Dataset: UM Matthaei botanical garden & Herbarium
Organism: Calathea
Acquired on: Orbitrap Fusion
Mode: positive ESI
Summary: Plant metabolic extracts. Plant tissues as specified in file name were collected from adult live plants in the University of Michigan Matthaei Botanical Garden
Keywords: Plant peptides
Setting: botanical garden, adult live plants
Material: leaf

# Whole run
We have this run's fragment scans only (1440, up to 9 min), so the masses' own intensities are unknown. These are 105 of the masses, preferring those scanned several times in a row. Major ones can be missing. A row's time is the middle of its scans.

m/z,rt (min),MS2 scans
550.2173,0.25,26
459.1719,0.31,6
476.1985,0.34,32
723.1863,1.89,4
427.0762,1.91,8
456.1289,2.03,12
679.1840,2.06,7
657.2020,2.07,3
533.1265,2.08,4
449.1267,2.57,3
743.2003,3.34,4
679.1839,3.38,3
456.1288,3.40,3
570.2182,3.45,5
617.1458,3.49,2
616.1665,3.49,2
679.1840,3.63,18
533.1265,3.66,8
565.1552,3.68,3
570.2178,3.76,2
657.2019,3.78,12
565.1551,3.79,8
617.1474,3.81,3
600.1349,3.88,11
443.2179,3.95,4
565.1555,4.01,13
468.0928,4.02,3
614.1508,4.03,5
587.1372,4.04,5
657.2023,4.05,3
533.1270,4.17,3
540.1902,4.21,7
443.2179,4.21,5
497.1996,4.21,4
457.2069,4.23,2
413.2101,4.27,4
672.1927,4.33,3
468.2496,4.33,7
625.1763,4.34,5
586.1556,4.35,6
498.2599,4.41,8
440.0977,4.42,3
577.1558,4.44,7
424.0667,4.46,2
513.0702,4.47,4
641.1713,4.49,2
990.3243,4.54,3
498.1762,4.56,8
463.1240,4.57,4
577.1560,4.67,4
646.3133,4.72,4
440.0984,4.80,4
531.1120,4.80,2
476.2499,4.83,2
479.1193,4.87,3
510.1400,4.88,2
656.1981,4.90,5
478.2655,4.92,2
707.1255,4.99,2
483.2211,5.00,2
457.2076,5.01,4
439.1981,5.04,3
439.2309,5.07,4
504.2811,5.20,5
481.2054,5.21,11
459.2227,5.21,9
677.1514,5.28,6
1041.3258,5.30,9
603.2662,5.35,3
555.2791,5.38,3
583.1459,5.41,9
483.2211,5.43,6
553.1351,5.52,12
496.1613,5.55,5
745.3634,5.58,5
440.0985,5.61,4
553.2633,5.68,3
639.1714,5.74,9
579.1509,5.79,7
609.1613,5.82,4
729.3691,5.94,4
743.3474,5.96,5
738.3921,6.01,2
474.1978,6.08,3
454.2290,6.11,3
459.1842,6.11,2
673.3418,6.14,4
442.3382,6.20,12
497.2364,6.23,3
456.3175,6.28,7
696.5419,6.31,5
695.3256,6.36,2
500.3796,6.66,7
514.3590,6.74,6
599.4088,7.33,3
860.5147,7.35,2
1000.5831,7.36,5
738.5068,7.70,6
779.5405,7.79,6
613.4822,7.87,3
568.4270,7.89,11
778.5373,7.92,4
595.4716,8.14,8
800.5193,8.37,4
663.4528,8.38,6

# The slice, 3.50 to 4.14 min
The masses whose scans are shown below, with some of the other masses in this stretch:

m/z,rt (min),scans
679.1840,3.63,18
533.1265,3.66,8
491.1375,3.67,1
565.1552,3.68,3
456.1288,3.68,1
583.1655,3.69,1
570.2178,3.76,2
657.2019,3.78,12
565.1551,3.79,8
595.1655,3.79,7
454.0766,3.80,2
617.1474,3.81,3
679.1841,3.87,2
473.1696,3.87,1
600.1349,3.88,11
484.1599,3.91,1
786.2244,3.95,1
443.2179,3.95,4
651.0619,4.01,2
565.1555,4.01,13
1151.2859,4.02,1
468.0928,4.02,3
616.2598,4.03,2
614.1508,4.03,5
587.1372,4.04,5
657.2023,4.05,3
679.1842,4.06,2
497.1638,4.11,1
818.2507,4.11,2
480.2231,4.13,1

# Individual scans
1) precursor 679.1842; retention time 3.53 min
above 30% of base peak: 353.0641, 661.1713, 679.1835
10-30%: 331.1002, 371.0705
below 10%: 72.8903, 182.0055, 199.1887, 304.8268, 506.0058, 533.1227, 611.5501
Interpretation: C29H36NaO17+; most likely C29H36O17 as [M+Na]+. No structure assigned. Confidence 0.97.
Peaks: 679.1835 = C29H36NaO17+ precursor; 661.1713 = C29H34NaO16+; 331.1002 = C12H20NaO9+

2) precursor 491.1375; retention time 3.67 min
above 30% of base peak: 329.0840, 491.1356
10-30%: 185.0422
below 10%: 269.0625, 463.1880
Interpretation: Ion formula probably C18H28NaO14+. Confidence 0.81.
Peaks: 491.1356 = C18H28NaO14+ precursor; 329.0840 = C12H18NaO9+; 269.0625 = C10H14NaO7+; 185.0422 = C6H10NaO5+

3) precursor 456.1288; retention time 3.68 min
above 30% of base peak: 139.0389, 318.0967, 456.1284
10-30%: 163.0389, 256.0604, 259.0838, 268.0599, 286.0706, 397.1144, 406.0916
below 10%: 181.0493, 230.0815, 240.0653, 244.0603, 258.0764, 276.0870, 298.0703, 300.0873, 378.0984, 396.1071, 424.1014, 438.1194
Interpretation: Ion formula probably C23H22NO9+. Confidence 0.66.
Peaks: 456.1284 = C23H22NO9+ precursor; 424.1014 = C22H18NO8+; 406.0916 = C22H16NO7+; 397.1144 = C21H19NO7+•; 396.1071 = C21H18NO7+; 378.0984 = C21H16NO6+; 318.0967 = C16H16NO6+; 300.0873 = C16H14NO5+; 298.0703 = C16H12NO5+; 286.0706 = C15H12NO5+; 276.0870 = C14H14NO5+; 268.0599 = C15H10NO4+; 259.0838 = C14H13NO4+•; 258.0764 = C14H12NO4+; 256.0604 = C14H10NO4+; 244.0603 = C13H10NO4+; 240.0653 = C14H10NO3+; 163.0389 = C9H7O3+; 139.0389 = C7H7O3+

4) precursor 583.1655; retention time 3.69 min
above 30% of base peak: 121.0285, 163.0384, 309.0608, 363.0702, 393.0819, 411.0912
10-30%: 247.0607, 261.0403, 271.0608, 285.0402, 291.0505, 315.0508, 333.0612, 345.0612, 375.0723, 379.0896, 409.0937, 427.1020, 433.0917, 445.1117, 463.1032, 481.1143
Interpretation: C26H31O15+; most likely C26H30O15 as [M+H]+. No structure assigned. Confidence 0.96.
Possible structures for C26H30O15 [M+H]+ (probability): O=C(CC(=O)c1c(O)c(C2OCC(O)C(O)C2O)c(O)c(C2OC(CO)C(O)C(O)C2O)c1O)c1ccc(O)cc1, p=0.12; something else, p=0.88
Peaks: 481.1143 = C25H21O10+; 463.1032 = C25H19O9+; 445.1117 = C22H21O10+; 433.0917 = C24H17O8+; 411.0912 = C18H19O11+; 393.0819 = C18H17O10+; 379.0896 = C14H19O12+; 375.0723 = C18H15O9+; 363.0702 = C17H15O9+; 345.0612 = C17H13O8+; 333.0612 = C16H13O8+; 315.0508 = C16H11O7+; 309.0608 = C14H13O8+; 291.0505 = C14H11O7+; 285.0402 = C15H9O6+; 271.0608 = C15H11O5+; 261.0403 = C13H9O6+; 247.0607 = C13H11O5+; 163.0384 = C9H7O3+; 121.0285 = C7H5O2+

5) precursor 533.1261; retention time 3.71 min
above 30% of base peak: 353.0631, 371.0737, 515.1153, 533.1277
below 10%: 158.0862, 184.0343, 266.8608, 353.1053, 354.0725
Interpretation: C23H26NaO13+; most likely C23H26O13 as [M+Na]+. No structure assigned. Confidence 0.97.
Peaks: 533.1277 = C23H26NaO13+ precursor; 515.1153 = C23H24NaO12+; 371.0737 = C17H16NaO8+; 353.0631 = C17H14NaO7+

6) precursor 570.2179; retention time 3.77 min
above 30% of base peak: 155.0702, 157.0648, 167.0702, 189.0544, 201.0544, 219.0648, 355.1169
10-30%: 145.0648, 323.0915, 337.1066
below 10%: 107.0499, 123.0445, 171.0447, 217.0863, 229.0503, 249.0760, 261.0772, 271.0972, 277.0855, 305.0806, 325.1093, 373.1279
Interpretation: C26H36NO13+; most likely C26H32O13 as [M+NH4]+. No structure assigned. Confidence 0.99.
Possible structures for C26H32O13 [M+NH4]+ (probability): COc1cc(C(OC2OC(CO)C(O)C(O)C2O)C2COC(=O)C2C(O)c2ccc(O)cc2)cc(OC)c1O, p=0.13; something else, p=0.87
Peaks: 373.1279 = C20H21O7+; 305.0806 = C19H13O4+; 277.0855 = C18H13O3+; 271.0972 = C16H15O4+; 261.0772 = C14H13O5+; 249.0760 = C13H13O5+; 229.0503 = C13H9O4+; 219.0648 = C12H11O4+; 217.0863 = C13H13O3+; 201.0544 = C12H9O3+; 189.0544 = C11H9O3+; 171.0447 = C11H7O2+; 167.0702 = C9H11O3+; 157.0648 = C11H9O+; 155.0702 = C8H11O3+; 145.0648 = C10H9O+; 123.0445 = C7H7O2+; 107.0499 = C7H7O+

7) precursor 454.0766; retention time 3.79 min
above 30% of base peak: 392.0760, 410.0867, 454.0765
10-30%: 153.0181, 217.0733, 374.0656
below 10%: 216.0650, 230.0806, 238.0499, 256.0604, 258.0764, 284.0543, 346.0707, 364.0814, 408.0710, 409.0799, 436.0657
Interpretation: C22H16NO10+; most likely C22H15NO10 as [M+H]+. No structure assigned. Confidence 0.88.
Peaks: 454.0765 = C22H16NO10+ precursor; 436.0657 = C22H14NO9+; 410.0867 = C21H16NO8+; 408.0710 = C21H14NO8+; 392.0760 = C21H14NO7+; 374.0656 = C21H12NO6+; 364.0814 = C20H14NO6+; 256.0604 = C14H10NO4+; 238.0499 = C14H8NO3+; 217.0733 = C12H11NO3+•; 153.0181 = C7H5O4+

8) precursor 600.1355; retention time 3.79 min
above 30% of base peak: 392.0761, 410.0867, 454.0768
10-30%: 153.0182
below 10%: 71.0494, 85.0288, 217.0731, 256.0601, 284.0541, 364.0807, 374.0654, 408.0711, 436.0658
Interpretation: C28H26NO14+; most likely C28H25NO14 as [M+H]+. No structure assigned. Confidence 0.85.
Peaks: 454.0768 = C22H16NO10+; 436.0658 = C22H14NO9+; 410.0867 = C21H16NO8+; 408.0711 = C21H14NO8+; 392.0761 = C21H14NO7+; 374.0654 = C21H12NO6+; 153.0182 = C7H5O4+

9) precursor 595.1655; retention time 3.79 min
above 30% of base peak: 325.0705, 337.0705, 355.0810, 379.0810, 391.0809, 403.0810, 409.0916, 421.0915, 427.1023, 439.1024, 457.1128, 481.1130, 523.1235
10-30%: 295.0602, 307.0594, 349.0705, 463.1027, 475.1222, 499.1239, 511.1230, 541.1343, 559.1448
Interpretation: [M+H]+, C27H30O15, O=c1cc(-c2ccc(O)cc2)oc2c(C3OC(CO)C(O)C(O)C3O)c(O)c(C3OC(CO)C(O)C(O)C3O)c(O)c12, Vicenin 2 [level 2].
Peaks: 559.1448 = C27H27O13+; 541.1343 = C27H25O12+; 523.1235 = C27H23O11+; 511.1230 = C26H23O11+; 499.1239 = C25H23O11+; 481.1130 = C25H21O10+; 463.1027 = C25H19O9+; 457.1128 = C23H21O10+; 427.1023 = C22H19O9+; 355.0810 = C19H15O7+; 337.0705 = C19H13O6+; 325.0705 = C18H13O6+; 307.0594 = C18H11O5+; 295.0602 = C17H11O5+

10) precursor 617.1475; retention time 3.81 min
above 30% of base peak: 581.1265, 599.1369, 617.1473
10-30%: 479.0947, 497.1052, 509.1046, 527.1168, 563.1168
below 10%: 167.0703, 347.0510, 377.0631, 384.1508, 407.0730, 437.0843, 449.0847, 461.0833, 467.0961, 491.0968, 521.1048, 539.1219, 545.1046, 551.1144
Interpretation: [M+Na]+ of C27H30O15, probably Vicenin 2, O=c1cc(-c2ccc(O)cc2)oc2c(C3OC(CO)C(O)C(O)C3O)c(O)c(C3OC(CO)C(O)C(O)C3O)c(O)c12. Confidence 0.83.
Possible structures for C27H30O15 [M+Na]+ (probability): Vicenin 2, O=c1cc(-c2ccc(O)cc2)oc2c(C3OC(CO)C(O)C(O)C3O)c(O)c(C3OC(CO)C(O)C(O)C3O)c(O)c12, p=0.83; O=c1c(-c2ccc(O)cc2)coc2c(C3OC(CO)C(O)C(O)C3O)c(O)c(C3OC(CO)C(O)C(O)C3O)c(O)c12, p=0.04; something else, p=0.13
Peaks: 617.1473 = C27H30NaO15+ precursor; 599.1369 = C27H28NaO14+; 509.1046 = C24H22NaO11+; 497.1052 = C23H22NaO11+; 479.0947 = C23H20NaO10+; 437.0843 = C21H18NaO9+; 407.0730 = C20H16NaO8+

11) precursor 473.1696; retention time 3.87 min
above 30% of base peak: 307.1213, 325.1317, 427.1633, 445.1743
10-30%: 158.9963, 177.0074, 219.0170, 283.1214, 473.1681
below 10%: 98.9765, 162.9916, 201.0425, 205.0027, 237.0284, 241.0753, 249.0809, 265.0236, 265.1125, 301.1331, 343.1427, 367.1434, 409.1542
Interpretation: Likely metal adduct ion. Confidence 0.50.

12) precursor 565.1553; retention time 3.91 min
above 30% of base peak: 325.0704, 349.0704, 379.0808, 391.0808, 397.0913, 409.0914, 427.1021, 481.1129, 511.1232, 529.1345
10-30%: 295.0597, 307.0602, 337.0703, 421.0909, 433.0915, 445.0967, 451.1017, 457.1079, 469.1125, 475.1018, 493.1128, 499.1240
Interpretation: C26H28O14, seen as [M+H]+. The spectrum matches Isoschaftoside, O=c1cc(-c2ccc(O)cc2)oc2c(C3OC(CO)C(O)C(O)C3O)c(O)c(C3OCC(O)C(O)C3O)c(O)c12 (MSI level 2). Isomers are not excluded.
Peaks: 529.1345 = C26H25O12+; 511.1232 = C26H23O11+; 499.1240 = C25H23O11+; 493.1128 = C26H21O10+; 481.1129 = C25H21O10+; 475.1018 = C26H19O9+; 469.1125 = C24H21O10+; 451.1017 = C24H19O9+; 445.0967 = C18H21O13+; 433.0915 = C24H17O8+; 427.1021 = C22H19O9+; 421.0909 = C23H17O8+; 397.0913 = C21H17O8+; 337.0703 = C19H13O6+; 325.0704 = C18H13O6+; 307.0602 = C18H11O5+; 295.0597 = C17H11O5+

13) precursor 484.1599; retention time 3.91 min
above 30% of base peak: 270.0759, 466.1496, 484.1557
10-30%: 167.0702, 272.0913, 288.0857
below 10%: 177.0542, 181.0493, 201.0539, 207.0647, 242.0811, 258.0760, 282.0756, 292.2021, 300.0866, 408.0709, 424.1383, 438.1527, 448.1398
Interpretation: C25H26NO9+; most likely C25H25NO9 as [M+H]+. No structure assigned. Confidence 0.88.
Peaks: 484.1557 = C25H26NO9+ precursor; 466.1496 = C25H24NO8+; 438.1527 = C24H24NO7+; 288.0857 = C15H14NO5+; 282.0756 = C16H12NO4+; 272.0913 = C15H14NO4+; 270.0759 = C15H12NO4+; 258.0760 = C14H12NO4+; 207.0647 = C11H11O4+; 181.0493 = C9H9O4+; 177.0542 = C10H9O3+; 167.0702 = C9H11O3+

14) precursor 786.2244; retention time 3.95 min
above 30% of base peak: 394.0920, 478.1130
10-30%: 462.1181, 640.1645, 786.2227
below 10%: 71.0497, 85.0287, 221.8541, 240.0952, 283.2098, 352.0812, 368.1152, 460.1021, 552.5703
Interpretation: Precursor loses C6H10O4 to 640.1645, C12H20O10 to 462.1181.

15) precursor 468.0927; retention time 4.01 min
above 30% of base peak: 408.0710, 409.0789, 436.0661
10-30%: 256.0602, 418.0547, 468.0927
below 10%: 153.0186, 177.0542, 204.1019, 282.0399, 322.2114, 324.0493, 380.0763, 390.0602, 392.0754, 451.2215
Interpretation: Candidate ion formulas, none certain: C23H18NO10+ 0.76. Assuming C23H18NO10+: assigned product ions: 436.0661 C22H14NO9+, 418.0547 C22H12NO8+, 408.0710 C21H14NO8+, 392.0754 C21H14NO7+, 390.0602 C21H12NO7+, 380.0763 C20H14NO7+, 256.0602 C14H10NO4+. Precursor loses CH4O to 436.0661, C2H4O2 to 408.0710.

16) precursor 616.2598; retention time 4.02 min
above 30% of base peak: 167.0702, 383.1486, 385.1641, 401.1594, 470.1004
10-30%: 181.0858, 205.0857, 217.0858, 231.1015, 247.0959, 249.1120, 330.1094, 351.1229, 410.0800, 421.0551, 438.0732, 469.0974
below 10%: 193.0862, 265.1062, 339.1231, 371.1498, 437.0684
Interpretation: C28H42NO14+; most likely C28H38O14 as [M+NH4]+. No structure assigned. Much of the strong signal is not assigned to this ion.

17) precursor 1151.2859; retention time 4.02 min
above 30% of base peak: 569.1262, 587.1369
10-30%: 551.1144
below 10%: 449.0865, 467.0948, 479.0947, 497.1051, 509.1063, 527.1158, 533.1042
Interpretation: Appears at about the same time as scan 12, and the two masses fit one molecule, C26H28O14, as [M+H]+ there and [2M+Na]+ here. So this ion is probably C52H56NaO28+.

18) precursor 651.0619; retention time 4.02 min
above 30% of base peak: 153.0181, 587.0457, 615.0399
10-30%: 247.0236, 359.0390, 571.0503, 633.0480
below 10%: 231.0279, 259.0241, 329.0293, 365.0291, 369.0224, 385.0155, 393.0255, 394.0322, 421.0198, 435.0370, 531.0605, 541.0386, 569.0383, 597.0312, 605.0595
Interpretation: C30H19O17+; most likely C30H18O17 as [M+H]+. No structure assigned. Confidence 0.96.
Peaks: 605.0595 = C29H17O15+; 587.0457 = C29H15O14+; 571.0503 = C29H15O13+; 359.0390 = C17H11O9+; 329.0293 = C16H9O8+; 259.0241 = C13H7O6+; 247.0236 = C12H7O6+; 231.0279 = C12H7O5+; 153.0181 = C7H5O4+

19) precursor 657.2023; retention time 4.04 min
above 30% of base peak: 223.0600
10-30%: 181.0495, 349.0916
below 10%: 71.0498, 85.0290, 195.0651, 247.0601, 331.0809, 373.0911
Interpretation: Ion formula C29H37O17+; adduct and structure open. Confidence 0.97.
Peaks: 349.0916 = C17H17O8+; 331.0809 = C17H15O7+; 223.0600 = C11H11O5+; 181.0495 = C9H9O4+

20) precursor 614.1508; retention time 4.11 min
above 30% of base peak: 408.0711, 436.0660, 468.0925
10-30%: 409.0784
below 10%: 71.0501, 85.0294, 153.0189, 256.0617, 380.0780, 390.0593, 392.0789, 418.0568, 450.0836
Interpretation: Candidate ion formulas, none certain: C29H28NO14+ 0.50. Assuming C29H28NO14+: fragment formulas: 468.0925 C23H18NO10+, 436.0660 C22H14NO9+, 418.0568 C22H12NO8+, 409.0784 C18H17O11+, 408.0711 C21H14NO8+. Precursor loses C6H10O4 to 468.0925.

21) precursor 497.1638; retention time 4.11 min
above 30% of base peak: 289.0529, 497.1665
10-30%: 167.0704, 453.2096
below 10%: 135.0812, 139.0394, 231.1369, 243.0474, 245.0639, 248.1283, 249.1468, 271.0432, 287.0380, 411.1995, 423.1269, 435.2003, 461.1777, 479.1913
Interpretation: Ion formula probably C21H30NaO12+. Confidence 0.88.
Peaks: 497.1665 = C21H30NaO12+ precursor; 289.0529 = C9H14NaO9+; 287.0380 = C9H12NaO9+; 271.0432 = C9H12NaO8+; 249.1468 = C13H22NaO3+; 245.0639 = C8H14NaO7+; 167.0704 = C9H11O3+

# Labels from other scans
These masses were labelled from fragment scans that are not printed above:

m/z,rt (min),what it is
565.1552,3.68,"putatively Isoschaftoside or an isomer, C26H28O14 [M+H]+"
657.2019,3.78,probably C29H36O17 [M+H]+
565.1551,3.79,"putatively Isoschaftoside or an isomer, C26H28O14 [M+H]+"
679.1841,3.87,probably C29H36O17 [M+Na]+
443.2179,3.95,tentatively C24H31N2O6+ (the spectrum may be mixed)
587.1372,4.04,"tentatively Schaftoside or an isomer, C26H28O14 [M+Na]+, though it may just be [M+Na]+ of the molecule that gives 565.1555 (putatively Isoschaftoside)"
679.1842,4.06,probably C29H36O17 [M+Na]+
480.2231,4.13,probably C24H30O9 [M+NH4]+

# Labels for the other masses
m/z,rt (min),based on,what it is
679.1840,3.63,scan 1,probably C29H36O17 [M+Na]+
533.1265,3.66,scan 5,probably C23H26O13 [M+Na]+
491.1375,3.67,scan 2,tentatively C18H28NaO14+
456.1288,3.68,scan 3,tentatively C23H22NO9+
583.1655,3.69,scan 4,probably C26H30O15 [M+H]+
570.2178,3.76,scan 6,probably C26H32O13 [M+NH4]+
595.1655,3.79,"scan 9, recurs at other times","putatively Vicenin 2, C27H30O15 [M+H]+ (perhaps background, or a peak's tail)"
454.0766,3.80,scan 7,probably C22H15NO10 [M+H]+
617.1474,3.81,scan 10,"likely Vicenin 2, C27H30O15 [M+Na]+"
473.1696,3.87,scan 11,probably a metal adduct ion
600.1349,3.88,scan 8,probably C28H25NO14 [M+H]+
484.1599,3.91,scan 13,probably C25H25NO9 [M+H]+
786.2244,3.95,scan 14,no label
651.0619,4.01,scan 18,probably C30H18O17 [M+H]+
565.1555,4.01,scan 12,"putatively Isoschaftoside, C26H28O14 [M+H]+"
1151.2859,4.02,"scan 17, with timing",probably [2M+Na]+ of the molecule that gives 565.1555 (putatively Isoschaftoside)
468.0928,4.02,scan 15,no label
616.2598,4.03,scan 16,probably C28H38O14 [M+NH4]+ (the spectrum may be mixed)
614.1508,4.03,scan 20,no label
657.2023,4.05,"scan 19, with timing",probably [M+H]+ of the molecule that gives 679.1842 (C29H36O17)
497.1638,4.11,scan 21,tentatively C21H30NaO12+
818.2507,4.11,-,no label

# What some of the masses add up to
- At 4.01 min, 2 masses probably come from one molecule, putatively Isoschaftoside (C26H28O14): 565.1555 [M+H]+ and 1151.2859 [2M+Na]+.
- At 4.06 min, 2 masses probably come from one molecule, C29H36O17: 679.1842 [M+Na]+ and 657.2023 [M+H]+.